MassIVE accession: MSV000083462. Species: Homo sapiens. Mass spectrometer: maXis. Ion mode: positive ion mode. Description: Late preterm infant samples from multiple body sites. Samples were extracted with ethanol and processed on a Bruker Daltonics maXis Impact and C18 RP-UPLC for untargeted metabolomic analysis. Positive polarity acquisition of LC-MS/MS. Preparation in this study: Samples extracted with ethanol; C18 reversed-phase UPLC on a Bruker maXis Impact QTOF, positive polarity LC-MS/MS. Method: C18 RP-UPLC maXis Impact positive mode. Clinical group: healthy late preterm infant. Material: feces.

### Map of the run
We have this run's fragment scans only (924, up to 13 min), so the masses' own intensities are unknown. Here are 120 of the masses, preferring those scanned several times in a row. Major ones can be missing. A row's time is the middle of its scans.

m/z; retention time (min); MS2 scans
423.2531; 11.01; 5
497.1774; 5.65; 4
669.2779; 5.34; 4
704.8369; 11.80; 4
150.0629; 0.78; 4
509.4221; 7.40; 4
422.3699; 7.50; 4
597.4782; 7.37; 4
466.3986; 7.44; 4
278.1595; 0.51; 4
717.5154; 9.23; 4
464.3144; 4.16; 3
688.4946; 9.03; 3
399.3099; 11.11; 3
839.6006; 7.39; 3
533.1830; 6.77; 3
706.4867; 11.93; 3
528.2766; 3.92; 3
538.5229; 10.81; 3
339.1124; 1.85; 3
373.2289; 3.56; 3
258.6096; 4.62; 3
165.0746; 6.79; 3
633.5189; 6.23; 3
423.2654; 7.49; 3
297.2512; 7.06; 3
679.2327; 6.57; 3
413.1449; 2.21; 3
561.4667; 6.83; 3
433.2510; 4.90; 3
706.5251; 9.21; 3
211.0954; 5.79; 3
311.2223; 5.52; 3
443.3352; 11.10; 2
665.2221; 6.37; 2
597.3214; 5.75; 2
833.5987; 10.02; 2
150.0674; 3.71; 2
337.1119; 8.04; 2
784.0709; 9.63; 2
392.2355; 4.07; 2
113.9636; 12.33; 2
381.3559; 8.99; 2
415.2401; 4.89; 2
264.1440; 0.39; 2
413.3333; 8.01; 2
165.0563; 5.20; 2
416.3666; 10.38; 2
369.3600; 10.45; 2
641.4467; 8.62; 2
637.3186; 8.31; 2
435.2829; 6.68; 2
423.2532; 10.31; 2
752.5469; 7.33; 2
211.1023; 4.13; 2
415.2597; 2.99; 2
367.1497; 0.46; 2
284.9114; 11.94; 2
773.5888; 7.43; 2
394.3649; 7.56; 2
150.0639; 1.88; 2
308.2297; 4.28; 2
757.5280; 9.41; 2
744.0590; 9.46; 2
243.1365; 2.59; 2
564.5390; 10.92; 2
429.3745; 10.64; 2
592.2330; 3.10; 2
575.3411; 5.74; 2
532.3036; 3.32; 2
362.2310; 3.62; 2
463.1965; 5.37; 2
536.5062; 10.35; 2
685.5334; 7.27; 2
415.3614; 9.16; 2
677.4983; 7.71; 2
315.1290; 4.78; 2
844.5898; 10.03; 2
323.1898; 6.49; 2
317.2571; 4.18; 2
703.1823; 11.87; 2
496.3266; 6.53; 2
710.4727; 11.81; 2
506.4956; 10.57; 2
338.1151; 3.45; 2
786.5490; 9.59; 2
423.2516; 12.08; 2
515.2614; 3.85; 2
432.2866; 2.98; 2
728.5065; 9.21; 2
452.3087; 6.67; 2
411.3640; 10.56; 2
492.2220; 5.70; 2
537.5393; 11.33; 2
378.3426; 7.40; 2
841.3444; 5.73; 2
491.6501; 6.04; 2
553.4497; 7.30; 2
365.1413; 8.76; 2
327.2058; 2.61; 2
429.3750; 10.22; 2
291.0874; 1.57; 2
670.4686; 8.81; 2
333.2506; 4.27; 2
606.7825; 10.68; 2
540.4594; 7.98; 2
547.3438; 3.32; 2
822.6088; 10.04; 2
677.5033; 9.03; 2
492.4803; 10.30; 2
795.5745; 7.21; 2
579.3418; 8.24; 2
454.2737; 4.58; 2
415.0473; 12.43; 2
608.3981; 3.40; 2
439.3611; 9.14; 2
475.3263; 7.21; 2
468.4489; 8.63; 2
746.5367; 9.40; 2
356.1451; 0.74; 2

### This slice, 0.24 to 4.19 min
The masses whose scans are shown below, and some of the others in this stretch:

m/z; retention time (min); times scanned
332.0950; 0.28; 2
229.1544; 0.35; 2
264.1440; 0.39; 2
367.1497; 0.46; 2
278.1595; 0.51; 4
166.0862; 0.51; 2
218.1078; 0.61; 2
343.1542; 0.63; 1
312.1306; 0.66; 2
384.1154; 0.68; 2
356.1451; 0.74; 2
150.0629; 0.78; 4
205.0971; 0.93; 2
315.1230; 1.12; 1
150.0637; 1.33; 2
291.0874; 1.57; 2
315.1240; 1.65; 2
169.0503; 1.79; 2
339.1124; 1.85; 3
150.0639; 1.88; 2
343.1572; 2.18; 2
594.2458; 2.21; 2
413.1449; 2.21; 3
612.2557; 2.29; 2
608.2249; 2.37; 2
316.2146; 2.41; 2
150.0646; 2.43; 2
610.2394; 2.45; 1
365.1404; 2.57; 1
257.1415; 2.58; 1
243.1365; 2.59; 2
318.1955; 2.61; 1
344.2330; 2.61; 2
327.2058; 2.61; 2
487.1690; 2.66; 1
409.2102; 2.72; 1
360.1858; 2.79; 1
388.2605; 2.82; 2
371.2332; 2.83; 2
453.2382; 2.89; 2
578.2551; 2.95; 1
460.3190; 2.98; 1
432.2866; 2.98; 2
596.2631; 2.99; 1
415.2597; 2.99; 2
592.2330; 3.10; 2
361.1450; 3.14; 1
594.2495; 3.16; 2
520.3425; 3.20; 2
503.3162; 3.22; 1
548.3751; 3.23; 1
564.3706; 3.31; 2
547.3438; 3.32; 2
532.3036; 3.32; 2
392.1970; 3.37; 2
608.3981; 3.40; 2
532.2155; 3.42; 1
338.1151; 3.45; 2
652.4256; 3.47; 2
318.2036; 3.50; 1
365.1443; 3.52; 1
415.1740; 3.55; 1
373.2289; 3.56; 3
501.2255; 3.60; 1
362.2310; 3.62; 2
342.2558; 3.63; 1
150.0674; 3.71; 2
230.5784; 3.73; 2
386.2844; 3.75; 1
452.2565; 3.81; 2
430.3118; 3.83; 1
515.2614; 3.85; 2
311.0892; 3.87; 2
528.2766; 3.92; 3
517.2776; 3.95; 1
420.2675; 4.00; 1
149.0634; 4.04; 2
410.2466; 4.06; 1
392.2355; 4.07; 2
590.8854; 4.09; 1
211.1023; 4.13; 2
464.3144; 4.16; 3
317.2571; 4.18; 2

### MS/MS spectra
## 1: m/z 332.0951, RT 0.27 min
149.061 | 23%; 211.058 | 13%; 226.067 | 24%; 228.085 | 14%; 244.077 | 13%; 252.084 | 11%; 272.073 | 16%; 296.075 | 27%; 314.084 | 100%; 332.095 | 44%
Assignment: Tentatively N-acetylneuraminate, CC(=O)NC1C(O)CC(O)(C(=O)O)OC1C(O)C(O)CO (C11H19NO9, [M+Na]+).
Peak assignments:
m/z 149.061 C9H9O2+
m/z 211.058 C8H12NaO5+
m/z 226.067 C8H13NNaO5+
m/z 228.085 C8H15NNaO5+
m/z 252.084 C10H15NNaO5+ loss of CH4O4
m/z 272.073 C9H15NNaO7+ loss of C2H4O2
m/z 314.084 C11H17NNaO8+ loss of H2O
m/z 332.095 C11H19NNaO9+ (precursor)
Structure candidates for C11H19NO9 [M+Na]+, most likely first:
0.64 N-acetylneuraminate, CC(=O)NC1C(O)CC(O)(C(=O)O)OC1C(O)C(O)CO
0.03 CC(=O)NC1CC(O)(C(=O)O)OC(C(O)C(O)CO)C1O
0.33 none of these

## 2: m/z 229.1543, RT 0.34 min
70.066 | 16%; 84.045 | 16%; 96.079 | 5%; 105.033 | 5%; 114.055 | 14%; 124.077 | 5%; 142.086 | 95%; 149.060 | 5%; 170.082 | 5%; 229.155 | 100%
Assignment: Tentatively Tmap, CC(C(=O)N1CCCC1C(=O)[O-])[N+](C)(C)C (C11H21N2O3, [M]+).
Peak assignments:
m/z 70.066 C4H8N+
m/z 84.045 C4H6NO+
m/z 96.079 C6H10N+
m/z 105.033 C7H5O+
m/z 114.055 C5H8NO2+
m/z 124.077 C7H10NO+
m/z 142.086 C7H12NO2+ loss of C4H9NO
m/z 170.082 C8H12NO3+ loss of C3H9N
m/z 229.155 C11H21N2O3+ (precursor)
Structure candidates, most likely first:
0.64 Tmap, CC(C(=O)N1CCCC1C(=O)[O-])[N+](C)(C)C as [M]+
0.03 C[N+](C)(C)CCC(=O)N1CCCC1C(=O)O as [M]+ (in silico)
0.33 none of these

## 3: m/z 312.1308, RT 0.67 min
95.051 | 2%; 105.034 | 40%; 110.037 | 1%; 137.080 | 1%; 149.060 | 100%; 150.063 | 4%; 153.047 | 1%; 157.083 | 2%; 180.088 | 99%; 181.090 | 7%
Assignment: Tentatively N2,N2-Dimethylguanosine, CN(C)c1nc2c(ncn2C2OC(CO)C(O)C2O)c(=O)[nH]1 (C12H17N5O5, [M+H]+). Likely class: Purine nucleosides.
Peak assignments:
m/z 105.034 C7H5O+
m/z 149.060 C9H9O2+
Structure candidates for C12H17N5O5 [M+H]+, most likely first:
0.68 N2,N2-Dimethylguanosine, CN(C)c1nc2c(ncn2C2OC(CO)C(O)C2O)c(=O)[nH]1
0.32 none of these

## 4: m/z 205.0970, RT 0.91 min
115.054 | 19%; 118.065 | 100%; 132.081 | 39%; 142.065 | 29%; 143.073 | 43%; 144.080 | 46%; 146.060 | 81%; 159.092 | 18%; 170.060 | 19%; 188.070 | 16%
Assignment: [M+H]+ of C11H12N2O2, probably Tryptophan, NC(Cc1c[nH]c2ccccc12)C(=O)O. Likely class: Indoles and derivatives.
Peak assignments:
m/z 115.054 C9H7+ loss of C2H6N2O2
m/z 118.065 C8H8N+ (piece *c1c[nH]c2ccccc12)
m/z 132.081 C9H10N+ (piece *Cc1c[nH]c2ccccc12)
m/z 142.065 C10H8N+ loss of CH5NO2
m/z 144.080 C10H10N+ loss of CH3NO2
m/z 146.060 C9H8NO+ loss of C2H5NO
m/z 159.092 C10H11N2+ tryptophan immonium
m/z 170.060 C11H8NO+ loss of H2O + NH3
m/z 188.070 C11H10NO2+ loss of NH3
Structure candidates for C11H12N2O2 [M+H]+, most likely first:
0.72 Tryptophan, NC(Cc1c[nH]c2ccccc12)C(=O)O
0.28 none of these

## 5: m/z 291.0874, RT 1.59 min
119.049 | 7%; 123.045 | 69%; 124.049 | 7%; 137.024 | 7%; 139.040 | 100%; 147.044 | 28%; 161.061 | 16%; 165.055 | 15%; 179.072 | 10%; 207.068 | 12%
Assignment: [M+H]+ of C15H14O6, probably epicatechin, Oc1cc(O)c2c(c1)OC(c1ccc(O)c(O)c1)C(O)C2.
Peak assignments:
m/z 119.049 C8H7O+
m/z 123.045 C7H7O2+
m/z 137.024 C7H5O3+
m/z 139.040 C7H7O3+
m/z 147.044 C9H7O2+
m/z 161.061 C10H9O2+
m/z 165.055 C9H9O3+
m/z 179.072 C10H11O3+
m/z 207.068 C11H11O4+ loss of C4H4O2
Structure candidates for C15H14O6 [M+H]+, most likely first:
0.82 epicatechin, Oc1cc(O)c2c(c1)OC(c1ccc(O)c(O)c1)C(O)C2
0.18 none of these

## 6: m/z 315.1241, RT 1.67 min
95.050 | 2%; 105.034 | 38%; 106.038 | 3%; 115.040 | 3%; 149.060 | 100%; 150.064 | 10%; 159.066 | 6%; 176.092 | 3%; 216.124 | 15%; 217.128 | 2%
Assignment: Likely Diethylene glycol dibenzoate, O=C(OCCOCCOC(=O)c1ccccc1)c1ccccc1 or a close isomer (C18H18O5, [M+H]+).
Peak assignments:
m/z 105.034 C7H5O+
m/z 149.060 C9H9O2+
m/z 159.066 C7H11O4+
Structure candidates for C18H18O5 [M+H]+, most likely first:
0.48 Diethylene glycol dibenzoate, O=C(OCCOCCOC(=O)c1ccccc1)c1ccccc1
0.52 none of these

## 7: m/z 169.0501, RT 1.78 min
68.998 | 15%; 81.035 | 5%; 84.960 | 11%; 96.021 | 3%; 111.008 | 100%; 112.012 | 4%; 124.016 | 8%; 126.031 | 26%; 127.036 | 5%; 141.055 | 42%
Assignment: Tentatively 2,6-Dimethoxyquinone, COC1=CC(=O)C=C(OC)C1=O (C8H8O4, [M+H]+).
Peak assignments:
m/z 68.998 C3HO2+
m/z 81.035 C5H5O+ loss of C3H4O3
m/z 111.008 C5H3O3+ loss of C3H6O
m/z 141.055 C7H9O3+ loss of CO
Structure candidates for C8H8O4 [M+H]+, most likely first:
0.60 2,6-Dimethoxyquinone, COC1=CC(=O)C=C(OC)C1=O
0.14 2,5-Dimethoxy-1,4-benzoquinone, COC1=CC(=O)C(OC)=CC1=O
0.05 4,5-dimethoxycyclohexa-3,5-diene-1,2-dione, COC1=CC(=O)C(=O)C=C1OC
0.04 3,5-dimethoxycyclohexa-3,5-diene-1,2-dione, COC1=CC(=O)C(=O)C(OC)=C1
0.17 none of these

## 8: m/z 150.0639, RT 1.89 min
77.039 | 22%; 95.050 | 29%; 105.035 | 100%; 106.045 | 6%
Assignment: C7H8N3O+; most likely C7H7N3O as [M+H]+. No structure assigned. Some main peaks are unassigned, so the spectrum may be mixed.

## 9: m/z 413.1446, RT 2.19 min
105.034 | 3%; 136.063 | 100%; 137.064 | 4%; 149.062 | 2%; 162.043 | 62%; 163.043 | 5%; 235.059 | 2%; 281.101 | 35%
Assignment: Likely metal adduct ion.

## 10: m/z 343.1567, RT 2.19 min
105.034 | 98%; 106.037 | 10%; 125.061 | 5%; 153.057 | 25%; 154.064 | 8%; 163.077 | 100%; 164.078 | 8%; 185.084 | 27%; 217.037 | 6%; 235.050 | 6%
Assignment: Likely Di(propylene glycol) dibenzoate, CC(COCC(C)OC(=O)c1ccccc1)OC(=O)c1ccccc1 or a close isomer (C20H22O5, [M+H]+).
Peak assignments:
m/z 105.034 C7H5O+
m/z 125.061 C7H9O2+
m/z 153.057 C8H9O3+
m/z 163.077 C10H11O2+
Structure candidates for C20H22O5 [M+H]+, most likely first:
0.41 Di(propylene glycol) dibenzoate, CC(COCC(C)OC(=O)c1ccccc1)OC(=O)c1ccccc1
0.19 2-(2-benzoyloxypropoxy)propyl benzoate, CC(COC(=O)c1ccccc1)OCC(C)OC(=O)c1ccccc1
0.09 3-(3-benzoyloxypropoxy)propyl benzoate, O=C(OCCCOCCCOC(=O)c1ccccc1)c1ccccc1
0.07 2-(1-benzoyloxypropan-2-yloxy)propyl benzoate, CC(COC(=O)c1ccccc1)OC(C)COC(=O)c1ccccc1
0.24 none of these

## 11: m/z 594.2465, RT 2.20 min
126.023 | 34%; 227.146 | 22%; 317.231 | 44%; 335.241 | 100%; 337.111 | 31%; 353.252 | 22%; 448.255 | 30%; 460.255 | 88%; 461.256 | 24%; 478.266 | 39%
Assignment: C26H44NO10S2+; most likely C26H43NO10S2 as [M+H]+. No structure assigned.
Peak assignments:
m/z 126.023 C2H8NO3S+

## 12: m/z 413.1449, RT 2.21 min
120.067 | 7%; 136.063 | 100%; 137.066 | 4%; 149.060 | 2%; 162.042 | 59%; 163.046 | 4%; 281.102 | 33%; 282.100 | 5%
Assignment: Likely metal adduct ion.

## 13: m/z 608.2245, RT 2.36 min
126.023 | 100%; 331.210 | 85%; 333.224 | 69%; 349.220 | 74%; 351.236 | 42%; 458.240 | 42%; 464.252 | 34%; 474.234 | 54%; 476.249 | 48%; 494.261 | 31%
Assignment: Best ion formula, uncertain: C26H42NO11S2+.
Peak assignments:
m/z 126.023 C2H8NO3S+
m/z 494.261 C22H40NO11+

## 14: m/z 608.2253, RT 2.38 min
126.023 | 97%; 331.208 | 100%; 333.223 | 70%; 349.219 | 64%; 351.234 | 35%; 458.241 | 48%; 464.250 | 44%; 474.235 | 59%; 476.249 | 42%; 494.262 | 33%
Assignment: Best ion formula, uncertain: C26H42NO11S2+.
Peak assignments:
m/z 126.023 C2H8NO3S+
m/z 494.262 C22H40NO11+

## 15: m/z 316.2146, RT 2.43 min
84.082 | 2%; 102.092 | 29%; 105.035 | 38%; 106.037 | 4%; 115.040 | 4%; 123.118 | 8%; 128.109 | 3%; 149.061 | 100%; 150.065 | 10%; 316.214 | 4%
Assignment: Best ion formula, uncertain: C16H30NO5+. A better scan would help confirm this.
Peak assignments:
m/z 102.092 C5H12NO+
m/z 105.035 C7H5O+
m/z 123.118 C9H15+
m/z 149.061 C9H9O2+
m/z 316.214 C16H30NO5+ (precursor)

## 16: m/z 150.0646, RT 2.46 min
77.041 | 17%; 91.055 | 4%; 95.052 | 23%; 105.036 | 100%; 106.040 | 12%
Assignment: C7H8N3O+; most likely C7H7N3O as [M+H]+. No structure assigned. Some main peaks are unassigned, so the spectrum may be mixed.

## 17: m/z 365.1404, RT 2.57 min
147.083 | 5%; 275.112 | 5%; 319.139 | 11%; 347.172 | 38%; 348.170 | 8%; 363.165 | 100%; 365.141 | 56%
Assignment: Ion formula C20H22NaO5+; adduct and structure open. This ion alone may not settle the call. Some main peaks are unassigned, so the spectrum may be mixed.

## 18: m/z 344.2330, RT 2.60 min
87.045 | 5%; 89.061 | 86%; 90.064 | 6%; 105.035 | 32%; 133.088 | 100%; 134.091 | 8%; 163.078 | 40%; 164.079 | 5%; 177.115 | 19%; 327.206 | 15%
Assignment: Tentatively heptaethylene glycol, OCCOCCOCCOCCOCCOCCOCCO (C14H30O8, [M+NH4]+). A better scan would help confirm this.
Peak assignments:
m/z 87.045 C4H7O2+
m/z 89.061 C4H9O2+
m/z 105.035 C7H5O+
m/z 133.088 C6H13O3+
m/z 163.078 C10H11O2+
m/z 327.206 C14H31O8+ loss of NH3
Structure candidates for C14H30O8 [M+NH4]+, most likely first:
0.62 heptaethylene glycol, OCCOCCOCCOCCOCCOCCOCCO
0.38 none of these

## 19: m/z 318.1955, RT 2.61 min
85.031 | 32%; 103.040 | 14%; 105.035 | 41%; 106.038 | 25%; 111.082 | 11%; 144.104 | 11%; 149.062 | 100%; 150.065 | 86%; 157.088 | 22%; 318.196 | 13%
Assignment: Best ion formula, uncertain: C15H28NO6+. A better scan would help confirm this.
Peak assignments:
m/z 85.031 C4H5O2+
m/z 103.040 C4H7O3+
m/z 105.035 C7H5O+
m/z 111.082 C7H11O+
m/z 149.062 C9H9O2+
m/z 157.088 C8H13O3+

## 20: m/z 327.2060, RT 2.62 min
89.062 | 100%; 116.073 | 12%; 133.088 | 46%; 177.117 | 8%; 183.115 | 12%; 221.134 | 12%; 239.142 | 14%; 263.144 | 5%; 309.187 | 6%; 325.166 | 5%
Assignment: Elutes with scan 18, and the two masses fit one molecule, C14H30O8, as [M+NH4]+ there and [M+H]+ here. Without that clue: C15H27N4O4+; most likely C15H26N4O4 as [M+H]+. No structure assigned. A better scan would help confirm this.
Peak assignments:
m/z 116.073 C5H10NO2+
m/z 183.115 C9H15N2O2+
Structure candidates for C15H26N4O4 [M+H]+, most likely first:
0.10 CC=C(N)C(=O)N1CCCC1C(=O)NC(CCCCN)C(=O)O (in silico)
0.90 none of these

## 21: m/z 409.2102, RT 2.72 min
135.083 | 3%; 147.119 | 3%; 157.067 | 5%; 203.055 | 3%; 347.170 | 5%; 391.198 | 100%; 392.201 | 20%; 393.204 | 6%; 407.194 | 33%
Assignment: Best ion formula, uncertain: C22H30N2NaO4+. This ion alone may not settle the call.
Peak assignments:
m/z 347.170 C20H24N2NaO2+ loss of C2H6O2
m/z 391.198 C22H28N2NaO3+ loss of H2O

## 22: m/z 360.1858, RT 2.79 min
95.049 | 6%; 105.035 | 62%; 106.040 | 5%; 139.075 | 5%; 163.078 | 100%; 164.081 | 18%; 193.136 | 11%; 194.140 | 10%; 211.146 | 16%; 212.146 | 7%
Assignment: Best ion formula, uncertain: C20H26NO5+. A better scan would help confirm this. Some main peaks are unassigned, so the spectrum may be mixed.

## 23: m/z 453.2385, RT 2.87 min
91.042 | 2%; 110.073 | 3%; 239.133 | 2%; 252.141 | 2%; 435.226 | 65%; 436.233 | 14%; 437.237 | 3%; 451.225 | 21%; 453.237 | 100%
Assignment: C19H34N4NaO7+; most likely C19H34N4O7 as [M+Na]+. No structure assigned. This ion alone may not settle the call.
Peak assignments:
m/z 435.226 C19H32N4NaO6+ loss of H2O
m/z 453.237 C19H34N4NaO7+ (precursor)

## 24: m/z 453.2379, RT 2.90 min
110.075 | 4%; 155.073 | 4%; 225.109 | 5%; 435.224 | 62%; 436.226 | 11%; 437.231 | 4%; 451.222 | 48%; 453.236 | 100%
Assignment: C19H34N4NaO7+; most likely C19H34N4O7 as [M+Na]+. No structure assigned. This ion alone may not settle the call.
Peak assignments:
m/z 155.073 C8H11O3+
m/z 435.224 C19H32N4NaO6+ loss of H2O
m/z 453.236 C19H34N4NaO7+ (precursor)

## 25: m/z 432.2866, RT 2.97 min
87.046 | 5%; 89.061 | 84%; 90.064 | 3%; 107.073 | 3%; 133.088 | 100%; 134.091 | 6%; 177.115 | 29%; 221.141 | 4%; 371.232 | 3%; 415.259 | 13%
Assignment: Best ion formula, uncertain: C18H42NO10+. This ion alone may not settle the call.
Peak assignments:
m/z 87.046 C4H7O2+
m/z 89.061 C4H9O2+
m/z 133.088 C6H13O3+
m/z 177.115 C8H17O4+
m/z 415.259 C18H39O10+ loss of NH3

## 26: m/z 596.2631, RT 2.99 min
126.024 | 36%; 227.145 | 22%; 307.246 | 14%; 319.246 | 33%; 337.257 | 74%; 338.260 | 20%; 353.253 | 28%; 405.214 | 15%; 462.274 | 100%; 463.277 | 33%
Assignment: Best ion formula, uncertain: C26H46NO10S2+. A better scan would help confirm this.
Peak assignments:
m/z 126.024 C2H8NO3S+
Structure candidates for C26H45NO10S2 [M+H]+, most likely first:
0.25 3-Sulfocholyltaurine, CC(CCC(=O)NCCS(=O)(=O)O)C1CCC2C3C(O)CC4CC(OS(=O)(=O)O)CCC4(C)C3CC(O)C12C
0.08 CC(CCC(=O)NCCS(=O)(=O)O)C1CCC2C3C(OS(=O)(=O)O)CC4CC(O)CCC4(C)C3CC(O)C12C
0.04 CC(CCC(=O)NCCS(=O)(=O)O)C1CCC2C3C(OS(=O)(=O)O)C(O)C4CC(O)CCC4(C)C3CCC12C
0.63 none of these

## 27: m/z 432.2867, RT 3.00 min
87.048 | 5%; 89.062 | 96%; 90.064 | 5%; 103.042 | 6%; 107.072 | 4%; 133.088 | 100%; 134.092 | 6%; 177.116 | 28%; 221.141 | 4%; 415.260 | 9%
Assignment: Best ion formula, uncertain: C18H42NO10+. This ion alone may not settle the call.
Peak assignments:
m/z 89.062 C4H9O2+
m/z 107.072 C4H11O3+
m/z 133.088 C6H13O3+

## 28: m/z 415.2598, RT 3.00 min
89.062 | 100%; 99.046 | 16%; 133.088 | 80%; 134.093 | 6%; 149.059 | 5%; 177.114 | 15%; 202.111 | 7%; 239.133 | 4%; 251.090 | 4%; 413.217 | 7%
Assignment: Tentatively Nonaethylene glycol, OCCOCCOCCOCCOCCOCCOCCOCCOCCO (C18H38O10, [M+H]+). A better scan would help confirm this.
Peak assignments:
m/z 89.062 C4H9O2+
m/z 133.088 C6H13O3+
m/z 149.059 C9H9O2+
m/z 177.114 C8H17O4+
Structure candidates for C18H38O10 [M+H]+, most likely first:
0.68 Nonaethylene glycol, OCCOCCOCCOCCOCCOCCOCCOCCOCCO
0.32 none of these

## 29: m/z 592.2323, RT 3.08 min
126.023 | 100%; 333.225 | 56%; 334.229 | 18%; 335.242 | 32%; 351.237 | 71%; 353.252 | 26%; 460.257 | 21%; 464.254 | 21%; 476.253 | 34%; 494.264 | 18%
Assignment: Best ion formula, uncertain: C26H42NO10S2+.
Peak assignments:
m/z 126.023 C2H8NO3S+
m/z 494.264 C26H40NO6S+ loss of H2O4S

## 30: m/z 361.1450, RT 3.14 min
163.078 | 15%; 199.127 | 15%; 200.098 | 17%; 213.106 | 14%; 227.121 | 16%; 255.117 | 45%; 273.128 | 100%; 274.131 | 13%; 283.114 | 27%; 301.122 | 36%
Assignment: C18H21N2O6+; most likely C18H20N2O6 as [M+H]+. No structure assigned. Some main peaks are unassigned, so the spectrum may be mixed.

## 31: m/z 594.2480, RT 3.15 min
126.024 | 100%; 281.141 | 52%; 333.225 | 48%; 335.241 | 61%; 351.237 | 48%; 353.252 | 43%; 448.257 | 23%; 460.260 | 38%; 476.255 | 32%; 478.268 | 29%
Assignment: Best ion formula, uncertain: C26H44NO10S2+. A better scan would help confirm this.
Peak assignments:
m/z 126.024 C2H8NO3S+

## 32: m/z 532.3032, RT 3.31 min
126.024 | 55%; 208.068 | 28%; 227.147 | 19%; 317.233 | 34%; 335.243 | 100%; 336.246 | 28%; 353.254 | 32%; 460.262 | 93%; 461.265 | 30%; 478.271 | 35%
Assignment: Best ion formula, uncertain: C26H46NO8S+.
Peak assignments:
m/z 227.147 C13H23OS+

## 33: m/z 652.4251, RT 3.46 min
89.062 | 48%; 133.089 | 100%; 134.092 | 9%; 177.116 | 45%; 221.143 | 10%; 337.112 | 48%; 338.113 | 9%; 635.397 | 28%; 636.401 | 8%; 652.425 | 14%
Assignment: Best ion formula, uncertain: C32H62NO12+. The call may need more than this one scan.
Peak assignments:
m/z 635.397 C32H59O12+ loss of NH3
m/z 652.425 C32H62NO12+ (precursor)

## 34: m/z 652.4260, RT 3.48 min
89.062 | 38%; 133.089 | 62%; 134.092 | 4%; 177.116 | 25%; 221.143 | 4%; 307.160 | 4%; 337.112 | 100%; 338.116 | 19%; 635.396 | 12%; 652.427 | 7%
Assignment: Best ion formula, uncertain: C32H62NO12+. The call may need more than this one scan.
Peak assignments:
m/z 635.396 C32H59O12+ loss of NH3
m/z 652.427 C32H62NO12+ (precursor)

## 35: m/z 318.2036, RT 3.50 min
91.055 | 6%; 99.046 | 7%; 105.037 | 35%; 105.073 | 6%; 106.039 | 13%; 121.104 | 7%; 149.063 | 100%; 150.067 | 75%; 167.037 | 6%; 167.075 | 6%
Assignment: Best ion formula, uncertain: C19H28NO3+. Some main peaks are unassigned, so the spectrum may be mixed.

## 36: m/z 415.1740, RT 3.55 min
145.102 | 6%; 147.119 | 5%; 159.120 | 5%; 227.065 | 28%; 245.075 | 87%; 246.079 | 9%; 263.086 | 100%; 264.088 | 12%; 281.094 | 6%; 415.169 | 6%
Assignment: Best ion formula, uncertain: C23H27O7+. The call may need more than this one scan. Some main peaks are unassigned, so the spectrum may be mixed.

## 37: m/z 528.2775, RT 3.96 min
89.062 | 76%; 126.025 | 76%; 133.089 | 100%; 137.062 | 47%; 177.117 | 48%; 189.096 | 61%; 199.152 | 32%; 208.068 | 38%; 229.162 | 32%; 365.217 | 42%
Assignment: Best ion formula, uncertain: C25H42N3O7S+. The call may need more than this one scan.
Peak assignments:
m/z 137.062 C5H13O2S+
m/z 189.096 C9H17O2S+
m/z 199.152 C12H23S+
m/z 365.217 C21H33O3S+

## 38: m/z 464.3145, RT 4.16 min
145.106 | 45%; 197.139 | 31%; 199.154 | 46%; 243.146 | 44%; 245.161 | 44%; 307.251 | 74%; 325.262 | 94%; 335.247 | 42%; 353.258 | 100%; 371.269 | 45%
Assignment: Best ion formula, uncertain: C23H47NO6P+. The call may need more than this one scan.

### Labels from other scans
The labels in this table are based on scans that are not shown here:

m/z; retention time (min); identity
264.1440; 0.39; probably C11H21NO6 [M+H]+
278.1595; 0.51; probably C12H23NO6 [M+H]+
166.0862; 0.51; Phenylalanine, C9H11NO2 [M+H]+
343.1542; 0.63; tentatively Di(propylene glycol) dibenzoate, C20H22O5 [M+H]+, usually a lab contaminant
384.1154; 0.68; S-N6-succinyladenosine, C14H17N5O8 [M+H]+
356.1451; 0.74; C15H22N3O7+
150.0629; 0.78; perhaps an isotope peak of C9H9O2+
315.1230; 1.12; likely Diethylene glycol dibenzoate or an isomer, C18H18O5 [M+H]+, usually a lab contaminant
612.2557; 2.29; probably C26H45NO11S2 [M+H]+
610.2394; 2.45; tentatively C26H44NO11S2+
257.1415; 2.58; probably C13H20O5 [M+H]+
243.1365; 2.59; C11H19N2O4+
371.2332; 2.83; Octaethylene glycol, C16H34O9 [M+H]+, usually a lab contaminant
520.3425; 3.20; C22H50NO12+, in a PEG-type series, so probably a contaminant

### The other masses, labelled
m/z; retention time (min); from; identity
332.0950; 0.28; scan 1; tentatively N-acetylneuraminate, C11H19NO9 [M+Na]+
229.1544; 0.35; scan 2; tentatively Tmap, C11H21N2O3 [M]+
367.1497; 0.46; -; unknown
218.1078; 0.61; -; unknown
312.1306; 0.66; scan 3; tentatively N2,N2-Dimethylguanosine, C12H17N5O5 [M+H]+
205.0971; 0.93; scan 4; likely Tryptophan, C11H12N2O2 [M+H]+
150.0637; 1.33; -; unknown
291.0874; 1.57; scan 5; likely epicatechin, C15H14O6 [M+H]+
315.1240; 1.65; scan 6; likely Diethylene glycol dibenzoate or an isomer, C18H18O5 [M+H]+, usually a lab contaminant
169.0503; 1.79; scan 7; tentatively 2,6-Dimethoxyquinone, C8H8O4 [M+H]+
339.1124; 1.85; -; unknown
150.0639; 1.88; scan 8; probably C7H7N3O [M+H]+ (the spectrum may be mixed)
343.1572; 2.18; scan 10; likely Di(propylene glycol) dibenzoate or an isomer, C20H22O5 [M+H]+, usually a lab contaminant
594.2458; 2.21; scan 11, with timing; probably [M+H-H2O]+ of the molecule that gives 612.2557 (C26H45NO11S2)
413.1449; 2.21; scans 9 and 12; probably a metal adduct ion
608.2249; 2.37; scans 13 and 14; tentatively C26H42NO11S2+
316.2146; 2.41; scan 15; tentatively C16H30NO5+
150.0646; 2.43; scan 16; probably C7H7N3O [M+H]+ (the spectrum may be mixed)
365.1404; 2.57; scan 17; probably C20H22NaO5+ (the spectrum may be mixed)
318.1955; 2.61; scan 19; tentatively C15H28NO6+
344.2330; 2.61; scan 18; tentatively heptaethylene glycol, C14H30O8 [M+NH4]+, usually a lab contaminant
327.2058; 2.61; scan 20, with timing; probably C15H26N4O4 [M+H]+, though it may just be [M+H]+ of the molecule that gives 344.2330 (tentatively heptaethylene glycol), usually a lab contaminant
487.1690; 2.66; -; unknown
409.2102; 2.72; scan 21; tentatively C22H30N2NaO4+
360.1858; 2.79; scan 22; tentatively C20H26NO5+ (the spectrum may be mixed)
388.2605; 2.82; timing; probably [M+NH4]+ of the molecule that gives 371.2332 (Octaethylene glycol), usually a lab contaminant
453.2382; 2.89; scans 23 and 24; probably C19H34N4O7 [M+Na]+
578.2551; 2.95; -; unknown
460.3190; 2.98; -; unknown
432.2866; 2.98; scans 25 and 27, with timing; probably [M+NH4]+ of the molecule that gives 415.2597 (tentatively Nonaethylene glycol), usually a lab contaminant
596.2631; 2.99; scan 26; tentatively C26H46NO10S2+
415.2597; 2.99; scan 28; tentatively Nonaethylene glycol, C18H38O10 [M+H]+, usually a lab contaminant
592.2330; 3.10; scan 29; tentatively C26H42NO10S2+
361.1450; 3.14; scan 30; probably C18H20N2O6 [M+H]+ (the spectrum may be mixed)
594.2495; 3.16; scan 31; tentatively C26H44NO10S2+
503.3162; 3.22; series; likely a PEG-type polymer or detergent, one of a series with steps of C2H4O
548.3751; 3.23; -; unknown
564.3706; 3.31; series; likely a PEG-type polymer or detergent, one of a series with steps of C2H4O
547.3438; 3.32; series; likely a PEG-type polymer or detergent, one of a series with steps of C2H4O
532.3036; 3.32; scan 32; tentatively C26H46NO8S+
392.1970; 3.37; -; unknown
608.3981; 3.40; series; likely a PEG-type polymer or detergent, one of a series with steps of C2H4O
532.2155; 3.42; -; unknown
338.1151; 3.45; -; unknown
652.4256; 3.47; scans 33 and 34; tentatively C32H62NO12+, in a PEG-type series, so probably a contaminant
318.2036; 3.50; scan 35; tentatively C19H28NO3+ (the spectrum may be mixed)
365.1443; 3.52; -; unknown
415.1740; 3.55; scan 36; tentatively C23H27O7+ (the spectrum may be mixed)
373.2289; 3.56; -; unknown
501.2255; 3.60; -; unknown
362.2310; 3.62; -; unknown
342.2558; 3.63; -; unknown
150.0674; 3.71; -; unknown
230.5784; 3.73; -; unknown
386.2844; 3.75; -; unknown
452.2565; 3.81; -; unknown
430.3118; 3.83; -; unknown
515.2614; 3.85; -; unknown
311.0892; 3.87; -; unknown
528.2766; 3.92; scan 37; tentatively C25H42N3O7S+
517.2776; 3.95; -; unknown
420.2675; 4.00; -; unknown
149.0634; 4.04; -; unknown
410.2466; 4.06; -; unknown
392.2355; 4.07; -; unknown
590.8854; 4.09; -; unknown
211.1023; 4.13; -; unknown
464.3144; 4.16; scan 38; tentatively C23H47NO6P+
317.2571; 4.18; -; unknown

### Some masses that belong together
- At 2.29 min, 2 masses probably come from one molecule, C26H45NO11S2: 612.2557 [M+H]+ and 594.2458 [M+H-H2O]+.
- At 2.83 min, 2 masses probably come from one molecule, Octaethylene glycol (C16H34O9), usually a lab contaminant: 371.2332 [M+H]+ and 388.2605 [M+NH4]+.
- At 2.99 min, 2 masses probably come from one molecule, tentatively Nonaethylene glycol (C18H38O10), usually a lab contaminant: 415.2597 [M+H]+ and 432.2866 [M+NH4]+.